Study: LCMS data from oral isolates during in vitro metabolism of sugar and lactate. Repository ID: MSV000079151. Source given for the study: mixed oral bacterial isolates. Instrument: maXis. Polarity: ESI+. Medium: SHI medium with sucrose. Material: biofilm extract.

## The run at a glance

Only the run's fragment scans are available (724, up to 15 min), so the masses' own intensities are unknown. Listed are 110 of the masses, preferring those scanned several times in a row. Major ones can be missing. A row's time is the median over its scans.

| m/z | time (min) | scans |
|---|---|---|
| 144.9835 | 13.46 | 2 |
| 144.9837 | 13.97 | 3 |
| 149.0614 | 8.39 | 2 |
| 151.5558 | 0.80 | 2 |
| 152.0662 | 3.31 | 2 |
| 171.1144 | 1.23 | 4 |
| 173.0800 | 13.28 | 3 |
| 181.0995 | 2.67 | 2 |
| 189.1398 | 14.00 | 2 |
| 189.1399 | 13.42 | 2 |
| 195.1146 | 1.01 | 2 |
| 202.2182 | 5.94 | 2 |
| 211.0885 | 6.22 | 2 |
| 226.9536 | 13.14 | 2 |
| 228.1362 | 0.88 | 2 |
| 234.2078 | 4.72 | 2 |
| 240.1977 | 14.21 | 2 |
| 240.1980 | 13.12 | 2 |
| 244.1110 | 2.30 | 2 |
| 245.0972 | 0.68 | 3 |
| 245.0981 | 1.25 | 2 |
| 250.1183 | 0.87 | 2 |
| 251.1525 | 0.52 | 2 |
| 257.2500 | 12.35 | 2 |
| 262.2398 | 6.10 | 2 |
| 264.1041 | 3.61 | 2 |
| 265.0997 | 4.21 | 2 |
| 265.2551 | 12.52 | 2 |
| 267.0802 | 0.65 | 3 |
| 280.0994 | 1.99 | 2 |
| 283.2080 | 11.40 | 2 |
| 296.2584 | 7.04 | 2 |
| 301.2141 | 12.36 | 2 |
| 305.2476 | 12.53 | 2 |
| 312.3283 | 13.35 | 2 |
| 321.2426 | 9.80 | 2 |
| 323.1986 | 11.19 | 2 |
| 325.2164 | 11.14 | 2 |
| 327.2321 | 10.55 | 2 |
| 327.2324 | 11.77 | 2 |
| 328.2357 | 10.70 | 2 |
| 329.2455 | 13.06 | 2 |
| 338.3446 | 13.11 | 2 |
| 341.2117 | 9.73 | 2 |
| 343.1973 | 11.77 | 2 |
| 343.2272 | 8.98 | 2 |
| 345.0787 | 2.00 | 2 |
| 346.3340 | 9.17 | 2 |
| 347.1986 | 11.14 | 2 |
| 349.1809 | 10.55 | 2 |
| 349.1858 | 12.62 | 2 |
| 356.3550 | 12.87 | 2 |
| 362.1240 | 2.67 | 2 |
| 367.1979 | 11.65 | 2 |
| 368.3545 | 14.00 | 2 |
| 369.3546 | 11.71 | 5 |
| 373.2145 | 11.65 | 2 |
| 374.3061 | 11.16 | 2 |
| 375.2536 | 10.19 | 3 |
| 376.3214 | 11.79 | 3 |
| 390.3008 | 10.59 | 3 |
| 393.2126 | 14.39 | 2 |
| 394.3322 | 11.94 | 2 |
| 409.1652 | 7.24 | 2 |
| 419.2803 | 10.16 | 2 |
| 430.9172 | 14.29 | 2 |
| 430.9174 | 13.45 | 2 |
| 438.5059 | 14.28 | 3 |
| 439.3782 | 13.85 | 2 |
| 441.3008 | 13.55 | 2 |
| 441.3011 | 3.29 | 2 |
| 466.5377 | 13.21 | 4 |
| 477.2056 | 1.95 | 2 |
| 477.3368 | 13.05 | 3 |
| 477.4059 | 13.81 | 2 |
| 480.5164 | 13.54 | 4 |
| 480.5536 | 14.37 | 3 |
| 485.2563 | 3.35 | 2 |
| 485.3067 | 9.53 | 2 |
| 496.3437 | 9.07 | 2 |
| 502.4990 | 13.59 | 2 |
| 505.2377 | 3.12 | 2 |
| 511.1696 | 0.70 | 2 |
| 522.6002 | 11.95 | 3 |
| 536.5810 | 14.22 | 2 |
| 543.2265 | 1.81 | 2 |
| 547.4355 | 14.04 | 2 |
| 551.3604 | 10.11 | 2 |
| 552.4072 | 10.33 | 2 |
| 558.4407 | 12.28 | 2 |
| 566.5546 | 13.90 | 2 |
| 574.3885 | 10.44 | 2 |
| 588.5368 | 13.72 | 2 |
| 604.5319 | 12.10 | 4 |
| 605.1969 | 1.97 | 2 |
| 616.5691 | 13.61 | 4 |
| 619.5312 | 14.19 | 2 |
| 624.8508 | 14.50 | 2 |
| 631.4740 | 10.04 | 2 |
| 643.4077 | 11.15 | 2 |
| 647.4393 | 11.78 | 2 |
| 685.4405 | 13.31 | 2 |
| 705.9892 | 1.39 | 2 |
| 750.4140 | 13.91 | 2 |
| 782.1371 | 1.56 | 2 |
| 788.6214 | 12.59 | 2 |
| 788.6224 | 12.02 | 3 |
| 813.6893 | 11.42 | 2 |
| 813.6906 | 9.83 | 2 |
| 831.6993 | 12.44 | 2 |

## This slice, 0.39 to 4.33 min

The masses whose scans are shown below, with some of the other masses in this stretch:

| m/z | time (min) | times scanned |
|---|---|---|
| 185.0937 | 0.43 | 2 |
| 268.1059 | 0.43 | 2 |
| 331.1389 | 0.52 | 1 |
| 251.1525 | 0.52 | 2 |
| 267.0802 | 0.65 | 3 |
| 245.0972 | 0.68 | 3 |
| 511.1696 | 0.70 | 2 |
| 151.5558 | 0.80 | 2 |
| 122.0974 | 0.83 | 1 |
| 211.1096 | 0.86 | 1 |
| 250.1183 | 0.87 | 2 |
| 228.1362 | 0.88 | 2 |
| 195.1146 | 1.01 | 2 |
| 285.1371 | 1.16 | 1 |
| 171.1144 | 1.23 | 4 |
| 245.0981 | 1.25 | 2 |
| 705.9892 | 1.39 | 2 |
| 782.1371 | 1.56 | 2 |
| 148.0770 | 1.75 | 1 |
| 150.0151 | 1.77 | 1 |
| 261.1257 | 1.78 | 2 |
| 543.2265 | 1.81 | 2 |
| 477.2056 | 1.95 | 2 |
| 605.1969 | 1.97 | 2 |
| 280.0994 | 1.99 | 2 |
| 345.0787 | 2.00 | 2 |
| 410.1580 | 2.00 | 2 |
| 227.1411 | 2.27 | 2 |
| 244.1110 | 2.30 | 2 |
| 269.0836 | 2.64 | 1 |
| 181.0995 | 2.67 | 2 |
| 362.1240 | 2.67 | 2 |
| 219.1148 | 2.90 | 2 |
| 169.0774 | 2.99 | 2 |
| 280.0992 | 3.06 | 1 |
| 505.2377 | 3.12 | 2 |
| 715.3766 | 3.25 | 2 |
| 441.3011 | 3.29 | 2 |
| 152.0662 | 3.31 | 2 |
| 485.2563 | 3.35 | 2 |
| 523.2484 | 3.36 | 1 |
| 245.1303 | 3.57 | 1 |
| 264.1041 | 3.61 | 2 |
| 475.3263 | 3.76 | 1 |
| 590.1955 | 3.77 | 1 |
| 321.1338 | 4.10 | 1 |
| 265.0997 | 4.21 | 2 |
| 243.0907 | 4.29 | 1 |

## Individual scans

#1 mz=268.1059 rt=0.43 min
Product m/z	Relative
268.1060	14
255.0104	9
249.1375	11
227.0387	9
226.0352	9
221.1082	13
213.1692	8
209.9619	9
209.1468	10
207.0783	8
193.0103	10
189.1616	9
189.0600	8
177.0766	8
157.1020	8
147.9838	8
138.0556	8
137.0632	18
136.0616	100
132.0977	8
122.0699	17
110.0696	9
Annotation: Likely formula C10H13N5O4 ([M+H]+, ion C10H14N5O4+). A better scan would help confirm this.
Peaks:
  268.1060: C10H14N5O4+ precursor
  189.0600: C5H9N4O4+
  177.0766: C8H9N4O+
  138.0556: C7H8NO2+
  136.0616: C5H6N5+
  122.0699: C6H8N3+
  110.0696: C5H8N3+
Chance of each structure for C10H13N5O4 [M+H]+:
  Adenosine, Nc1ncnc2c1ncn2C1OC(CO)C(O)C1O 0.23
  not listed 0.77

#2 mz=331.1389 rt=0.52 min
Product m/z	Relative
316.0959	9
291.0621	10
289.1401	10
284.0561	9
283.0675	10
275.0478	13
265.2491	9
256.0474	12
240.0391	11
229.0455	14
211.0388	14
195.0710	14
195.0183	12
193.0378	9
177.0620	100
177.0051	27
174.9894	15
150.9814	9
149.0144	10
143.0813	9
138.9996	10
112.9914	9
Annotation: Ion formula probably C14H20N4NaO4+. This ion alone may not settle the call.

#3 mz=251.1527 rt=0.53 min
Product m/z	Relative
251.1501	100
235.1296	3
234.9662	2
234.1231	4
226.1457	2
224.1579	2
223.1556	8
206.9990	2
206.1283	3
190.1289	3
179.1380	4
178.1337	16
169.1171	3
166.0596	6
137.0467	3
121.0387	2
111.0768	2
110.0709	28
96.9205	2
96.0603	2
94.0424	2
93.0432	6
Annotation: Ion formula probably C12H19N4O2+. Class: Carboxylic acids and derivatives.
Peaks:
  251.1501: C12H19N4O2+ precursor
  234.1231: C12H16N3O2+
  223.1556: C11H19N4O+
  206.1283: C11H16N3O+
  178.1337: C10H16N3+
  166.0596: C7H8N3O2+
  121.0387: C6H5N2O+
  110.0709: C5H8N3+
  93.0432: C5H5N2+

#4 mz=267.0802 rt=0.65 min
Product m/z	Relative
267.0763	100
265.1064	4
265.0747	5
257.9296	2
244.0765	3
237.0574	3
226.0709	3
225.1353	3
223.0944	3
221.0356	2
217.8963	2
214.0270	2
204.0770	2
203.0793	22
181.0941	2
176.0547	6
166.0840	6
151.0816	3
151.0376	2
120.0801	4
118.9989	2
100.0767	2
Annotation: Ion formula probably C10H16N2NaO3S+. A better scan would help confirm this.
Peaks:
  221.0356: C8H10N2NaO2S+
  203.0793: C9H12N2NaO2+
  181.0941: C7H14N2NaO2+
  120.0801: C8H10N+
  100.0767: C5H10NO+
Chance of each structure for C10H16N2O3S [M+Na]+:
  Cyclo(L-Pro-OMet), C[S+]([O-])CCC1NC(=O)C2CCCN2C1=O 0.22
  not listed 0.78

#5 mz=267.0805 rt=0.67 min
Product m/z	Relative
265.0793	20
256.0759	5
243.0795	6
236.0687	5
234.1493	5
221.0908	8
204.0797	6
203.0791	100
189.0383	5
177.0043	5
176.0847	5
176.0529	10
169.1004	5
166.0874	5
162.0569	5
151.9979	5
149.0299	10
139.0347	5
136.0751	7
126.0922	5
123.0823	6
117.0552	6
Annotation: Ion formula probably C10H16N2NaO3S+. A better scan would help confirm this.
Peaks:
  221.0908: C9H14N2NaO3+
  203.0791: C9H12N2NaO2+
  176.0529: C10H10NS+
  162.0569: C6H12NO2S+
  139.0347: C5H8NaO3+
  136.0751: C8H10NO+
  126.0922: C7H12NO+
  117.0552: C5H9O3+
Chance of each structure for C10H16N2O3S [M+Na]+:
  Cyclo(L-Pro-OMet), C[S+]([O-])CCC1NC(=O)C2CCCN2C1=O 0.22
  not listed 0.78

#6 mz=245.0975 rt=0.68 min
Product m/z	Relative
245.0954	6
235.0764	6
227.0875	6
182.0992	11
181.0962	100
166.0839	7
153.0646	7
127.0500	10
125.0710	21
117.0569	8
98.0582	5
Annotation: Likely formula C10H16N2O3S ([M+H]+, ion C10H17N2O3S+). A better scan would help confirm this.
Peaks:
  245.0954: C10H17N2O3S+ precursor
  181.0962: C9H13N2O2+
  166.0839: C9H12NO2+
  153.0646: C7H9N2O2+
  127.0500: C5H7N2O2+
  125.0710: C6H9N2O+
  98.0582: C5H8NO+
Chance of each structure for C10H16N2O3S [M+H]+:
  Cyclo(L-Pro-OMet), C[S+]([O-])CCC1NC(=O)C2CCCN2C1=O 0.15
  not listed 0.85

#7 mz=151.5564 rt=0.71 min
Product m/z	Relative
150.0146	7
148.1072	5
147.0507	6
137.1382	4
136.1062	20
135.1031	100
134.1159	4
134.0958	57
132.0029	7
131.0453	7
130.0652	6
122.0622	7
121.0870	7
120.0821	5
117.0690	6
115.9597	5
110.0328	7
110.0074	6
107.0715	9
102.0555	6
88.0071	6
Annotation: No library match. No formula scored well.

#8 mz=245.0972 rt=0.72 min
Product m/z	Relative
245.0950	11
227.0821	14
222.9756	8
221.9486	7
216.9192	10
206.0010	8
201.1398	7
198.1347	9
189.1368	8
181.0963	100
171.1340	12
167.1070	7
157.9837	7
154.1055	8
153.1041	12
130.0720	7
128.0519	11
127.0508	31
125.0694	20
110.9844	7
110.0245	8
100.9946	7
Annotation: Likely formula C10H16N2O3S ([M+H]+, ion C10H17N2O3S+). A better scan would help confirm this.
Peaks:
  245.0950: C10H17N2O3S+ precursor
  227.0821: C10H15N2O2S+
  181.0963: C9H13N2O2+
  167.1070: C10H15O2+
  127.0508: C5H7N2O2+
  125.0694: C6H9N2O+
  110.0245: C5H4NO2+
Chance of each structure for C10H16N2O3S [M+H]+:
  Cyclo(L-Pro-OMet), C[S+]([O-])CCC1NC(=O)C2CCCN2C1=O 0.17
  CS(=O)CCN1CC(=O)N2CCCC2C1=O 0.03
  not listed 0.80

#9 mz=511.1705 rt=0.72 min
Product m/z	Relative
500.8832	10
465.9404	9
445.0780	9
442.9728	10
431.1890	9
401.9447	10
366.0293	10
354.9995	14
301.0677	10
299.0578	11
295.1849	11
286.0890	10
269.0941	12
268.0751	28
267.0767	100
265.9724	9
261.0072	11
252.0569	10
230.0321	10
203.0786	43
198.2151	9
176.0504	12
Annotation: Comes out with scan 6, and the two masses fit one molecule, C10H16N2O3S, as [M+H]+ there and [2M+Na]+ here. That would make the ion C20H32N4NaO6S2+.
Peaks:
  354.9995: C11H12N2NaO6S2+

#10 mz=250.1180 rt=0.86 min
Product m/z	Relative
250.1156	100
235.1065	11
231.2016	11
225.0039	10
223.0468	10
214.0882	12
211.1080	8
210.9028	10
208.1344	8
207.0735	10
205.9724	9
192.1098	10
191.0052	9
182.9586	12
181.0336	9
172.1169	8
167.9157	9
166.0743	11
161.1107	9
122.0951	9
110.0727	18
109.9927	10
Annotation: Ion formula probably C10H17N3NaO3+. This ion alone may not settle the call.

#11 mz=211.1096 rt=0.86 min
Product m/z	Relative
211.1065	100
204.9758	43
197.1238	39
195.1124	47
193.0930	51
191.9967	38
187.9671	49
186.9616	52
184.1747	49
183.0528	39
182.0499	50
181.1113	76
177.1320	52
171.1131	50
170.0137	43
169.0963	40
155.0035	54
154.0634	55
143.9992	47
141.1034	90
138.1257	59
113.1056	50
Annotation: Ion formula probably C10H15N2O3+. This ion alone may not settle the call.

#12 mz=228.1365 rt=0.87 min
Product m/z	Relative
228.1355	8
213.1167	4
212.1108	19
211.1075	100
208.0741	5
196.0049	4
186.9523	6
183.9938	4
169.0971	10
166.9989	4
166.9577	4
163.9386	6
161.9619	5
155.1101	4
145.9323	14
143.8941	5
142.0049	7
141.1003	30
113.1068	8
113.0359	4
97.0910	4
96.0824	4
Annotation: Likely formula C10H17N3O3 ([M+H]+, ion C10H18N3O3+). Class: Carboxylic acids and derivatives. A better scan would help confirm this.
Peaks:
  228.1355: C10H18N3O3+ precursor
  211.1075: C10H15N2O3+
  169.0971: C8H13N2O2+
  141.1003: C7H13N2O+
  113.1068: C6H13N2+
  113.0359: C4H5N2O2+
  96.0824: C6H10N+
Chance of each structure for C10H17N3O3 [M+H]+:
  CC(C)CC1NC(=O)C(CC(N)=O)NC1=O 0.18
  Cordycedipeptide A, CCC(C)C1NC(=O)C(CC(N)=O)NC1=O 0.07
  not listed 0.75

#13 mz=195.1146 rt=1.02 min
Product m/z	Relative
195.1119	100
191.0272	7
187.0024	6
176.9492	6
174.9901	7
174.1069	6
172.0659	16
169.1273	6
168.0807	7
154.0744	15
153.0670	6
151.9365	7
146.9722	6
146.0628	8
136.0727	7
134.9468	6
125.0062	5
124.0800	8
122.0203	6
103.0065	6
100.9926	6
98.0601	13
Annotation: Ion formula probably C10H15N2O2+. A better scan would help confirm this.

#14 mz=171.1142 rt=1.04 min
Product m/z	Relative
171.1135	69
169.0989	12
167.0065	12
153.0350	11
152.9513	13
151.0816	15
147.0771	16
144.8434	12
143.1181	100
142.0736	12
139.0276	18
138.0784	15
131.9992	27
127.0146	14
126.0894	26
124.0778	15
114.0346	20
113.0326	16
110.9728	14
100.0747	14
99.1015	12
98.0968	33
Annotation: Ion formula probably C8H15N2O2+.

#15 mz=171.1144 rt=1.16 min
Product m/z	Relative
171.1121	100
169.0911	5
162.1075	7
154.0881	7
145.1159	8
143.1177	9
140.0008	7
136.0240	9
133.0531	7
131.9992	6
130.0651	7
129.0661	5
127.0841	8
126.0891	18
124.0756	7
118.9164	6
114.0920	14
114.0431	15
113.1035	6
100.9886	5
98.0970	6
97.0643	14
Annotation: Ion formula probably C8H15N2O2+.

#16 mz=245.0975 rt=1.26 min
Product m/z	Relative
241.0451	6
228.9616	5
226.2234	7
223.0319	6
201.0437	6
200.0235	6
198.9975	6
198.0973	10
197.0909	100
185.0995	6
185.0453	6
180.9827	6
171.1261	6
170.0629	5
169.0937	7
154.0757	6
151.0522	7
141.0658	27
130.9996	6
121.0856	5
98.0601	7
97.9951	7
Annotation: Likely formula C10H16N2O3S ([M+H]+, ion C10H17N2O3S+). A better scan would help confirm this.
Peaks:
  197.0909: C9H13N2O3+
  170.0629: C8H12NOS+
  151.0522: C4H11N2O2S+
  141.0658: C6H9N2O2+
  121.0856: C5H13O3+
  98.0601: C5H8NO+
Chance of each structure for C10H16N2O3S [M+H]+:
  CSCCC1NC(=O)C2CC(O)CN2C1=O 0.48
  not listed 0.52

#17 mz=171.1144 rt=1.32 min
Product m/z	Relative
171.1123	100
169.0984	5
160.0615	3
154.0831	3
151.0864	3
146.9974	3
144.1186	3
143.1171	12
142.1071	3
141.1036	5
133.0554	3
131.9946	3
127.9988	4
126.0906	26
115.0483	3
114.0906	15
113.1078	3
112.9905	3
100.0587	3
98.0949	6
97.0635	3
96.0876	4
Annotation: Likely formula C8H14N2O2 ([M+H]+, ion C8H15N2O2+).
Peaks:
  171.1123: C8H15N2O2+ precursor
  143.1171: C7H15N2O+
  141.1036: C7H13N2O+
  126.0906: C7H12NO+
  115.0483: C4H7N2O2+
  114.0906: C6H12NO+
  113.1078: C6H13N2+
  98.0949: C6H12N+
  97.0635: C6H9O+
Chance of each structure for C8H14N2O2 [M+H]+:
  Levetiracetam, CCC(C(N)=O)N1CCCC1=O 0.34
  2-methyl-5-propan-2-yl-2,5-dihydropyrazine-3,6-diol, CC1N=C(O)C(C(C)C)N=C1O 0.13
  not listed 0.53

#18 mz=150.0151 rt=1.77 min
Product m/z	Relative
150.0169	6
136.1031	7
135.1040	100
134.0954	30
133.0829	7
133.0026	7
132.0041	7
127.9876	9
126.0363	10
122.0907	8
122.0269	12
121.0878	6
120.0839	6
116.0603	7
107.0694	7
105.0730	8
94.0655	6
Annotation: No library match. No formula scored well.

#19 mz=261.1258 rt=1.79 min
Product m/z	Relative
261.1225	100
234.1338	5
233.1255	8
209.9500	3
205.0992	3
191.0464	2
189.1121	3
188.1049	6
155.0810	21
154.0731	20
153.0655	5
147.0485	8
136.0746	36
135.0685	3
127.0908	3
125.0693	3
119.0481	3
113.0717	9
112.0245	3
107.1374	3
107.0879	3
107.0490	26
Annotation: cyclo(tyrosyl-prolyl), O=C1NC(Cc2ccc(O)cc2)C(=O)N2CCCC12 or a close isomer (C14H16N2O3, [M+H]+). Class: Carboxylic acids and derivatives.
Peaks:
  261.1225: C14H17N2O3+ precursor
  233.1255: C13H17N2O2+
  191.0464: C9H7N2O3+
  188.1049: C12H14NO+
  155.0810: C7H11N2O2+
  153.0655: C7H9N2O2+
  136.0746: C8H10NO+
  125.0693: C6H9N2O+
  119.0481: C8H7O+
  113.0717: C5H9N2O+
  107.0490: C7H7O+

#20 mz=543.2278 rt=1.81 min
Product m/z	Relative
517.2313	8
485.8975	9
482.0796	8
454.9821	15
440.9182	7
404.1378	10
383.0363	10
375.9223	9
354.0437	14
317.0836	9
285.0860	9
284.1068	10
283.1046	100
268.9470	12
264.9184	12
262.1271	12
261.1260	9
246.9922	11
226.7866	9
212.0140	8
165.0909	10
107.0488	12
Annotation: Comes out with scan 19, and the two masses fit one molecule, C14H16N2O3, as [M+H]+ there and [2M+Na]+ here. That would make the ion C28H32N4NaO6+.
Peaks:
  404.1378: C26H18N3O2+
  165.0909: C10H13O2+
  107.0488: C7H7O+

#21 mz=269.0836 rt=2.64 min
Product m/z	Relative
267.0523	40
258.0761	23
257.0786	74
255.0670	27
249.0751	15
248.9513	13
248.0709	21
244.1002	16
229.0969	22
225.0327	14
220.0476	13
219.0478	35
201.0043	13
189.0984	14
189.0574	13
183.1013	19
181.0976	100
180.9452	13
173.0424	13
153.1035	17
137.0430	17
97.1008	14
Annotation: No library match. No formula scored well. Mass differences fit HF to 249.0751. By mass alone: 153.1035 C8H13N2O+, 97.1008 C7H13+.

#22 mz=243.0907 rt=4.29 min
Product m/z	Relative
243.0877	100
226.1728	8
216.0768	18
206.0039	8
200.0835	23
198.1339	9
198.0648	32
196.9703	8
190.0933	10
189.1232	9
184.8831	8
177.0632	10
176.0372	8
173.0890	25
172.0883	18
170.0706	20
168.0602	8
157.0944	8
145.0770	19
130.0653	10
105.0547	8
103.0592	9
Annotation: [M+H]+ of C12H10N4O2; best candidate, uncertain: lumichrome, Cc1cc2nc3[nH]c(=O)[nH]c(=O)c3nc2cc1C.

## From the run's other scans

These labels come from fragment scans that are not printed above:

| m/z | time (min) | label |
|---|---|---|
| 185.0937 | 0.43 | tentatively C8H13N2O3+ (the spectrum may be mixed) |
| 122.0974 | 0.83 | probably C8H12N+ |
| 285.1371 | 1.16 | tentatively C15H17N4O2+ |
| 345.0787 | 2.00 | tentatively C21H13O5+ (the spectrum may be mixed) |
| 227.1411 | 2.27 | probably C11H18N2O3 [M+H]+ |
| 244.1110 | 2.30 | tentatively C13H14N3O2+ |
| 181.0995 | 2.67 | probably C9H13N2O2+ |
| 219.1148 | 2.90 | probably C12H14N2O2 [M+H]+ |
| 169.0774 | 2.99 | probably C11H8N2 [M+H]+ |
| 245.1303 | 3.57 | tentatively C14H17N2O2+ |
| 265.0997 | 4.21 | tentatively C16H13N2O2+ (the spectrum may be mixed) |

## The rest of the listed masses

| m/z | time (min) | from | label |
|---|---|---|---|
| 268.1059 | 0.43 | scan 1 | probably C10H13N5O4 [M+H]+ |
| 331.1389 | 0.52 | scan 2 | tentatively C14H20N4NaO4+ |
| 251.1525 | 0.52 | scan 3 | tentatively C12H19N4O2+ |
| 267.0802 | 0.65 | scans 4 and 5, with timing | probably [M+Na]+ of the molecule that gives 245.0972 (C10H16N2O3S) |
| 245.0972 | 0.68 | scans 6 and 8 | probably C10H16N2O3S [M+H]+ |
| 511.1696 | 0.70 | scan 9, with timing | probably [2M+Na]+ of the molecule that gives 245.0972 (C10H16N2O3S) |
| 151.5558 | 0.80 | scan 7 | unlabelled |
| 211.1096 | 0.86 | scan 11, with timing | probably [M+H-NH3]+ of the molecule that gives 228.1362 (C10H17N3O3) |
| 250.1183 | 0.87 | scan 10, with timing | probably [M+Na]+ of the molecule that gives 228.1362 (C10H17N3O3) |
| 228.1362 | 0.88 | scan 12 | probably C10H17N3O3 [M+H]+ |
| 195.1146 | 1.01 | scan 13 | tentatively C10H15N2O2+ |
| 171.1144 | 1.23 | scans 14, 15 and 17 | probably C8H14N2O2 [M+H]+ |
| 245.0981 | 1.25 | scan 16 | probably C10H16N2O3S [M+H]+ |
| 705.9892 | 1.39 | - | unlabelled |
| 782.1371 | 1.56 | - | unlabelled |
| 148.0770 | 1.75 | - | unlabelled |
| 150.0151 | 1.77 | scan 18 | unlabelled |
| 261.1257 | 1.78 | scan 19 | cyclo(tyrosyl-prolyl) or an isomer, C14H16N2O3 [M+H]+ |
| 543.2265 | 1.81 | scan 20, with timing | probably [2M+Na]+ of the molecule that gives 261.1257 (cyclo(tyrosyl-prolyl) or an isomer) |
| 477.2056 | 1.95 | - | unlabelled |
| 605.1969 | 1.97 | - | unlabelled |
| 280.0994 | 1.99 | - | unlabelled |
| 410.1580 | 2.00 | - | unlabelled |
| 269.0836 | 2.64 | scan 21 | unlabelled |
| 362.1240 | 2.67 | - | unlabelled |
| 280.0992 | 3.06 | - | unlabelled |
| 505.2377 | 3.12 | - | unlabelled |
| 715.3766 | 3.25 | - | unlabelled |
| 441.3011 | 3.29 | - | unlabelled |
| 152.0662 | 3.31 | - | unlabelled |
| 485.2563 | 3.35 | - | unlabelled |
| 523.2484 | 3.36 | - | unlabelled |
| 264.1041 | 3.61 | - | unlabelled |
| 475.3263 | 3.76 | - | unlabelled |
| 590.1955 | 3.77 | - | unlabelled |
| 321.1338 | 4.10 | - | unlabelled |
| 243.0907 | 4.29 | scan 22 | tentatively lumichrome, C12H10N4O2 [M+H]+ |

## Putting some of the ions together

- At 0.68 min, 3 masses probably come from one molecule, C10H16N2O3S: 245.0972 [M+H]+, 267.0802 [M+Na]+ and 511.1696 [2M+Na]+.
- At 0.88 min, 3 masses probably come from one molecule, C10H17N3O3: 228.1362 [M+H]+, 250.1183 [M+Na]+ and 211.1096 [M+H-NH3]+.
- At 1.78 min, 2 masses probably come from one molecule, cyclo(tyrosyl-prolyl) or an isomer (C14H16N2O3): 261.1257 [M+H]+ and 543.2265 [2M+Na]+.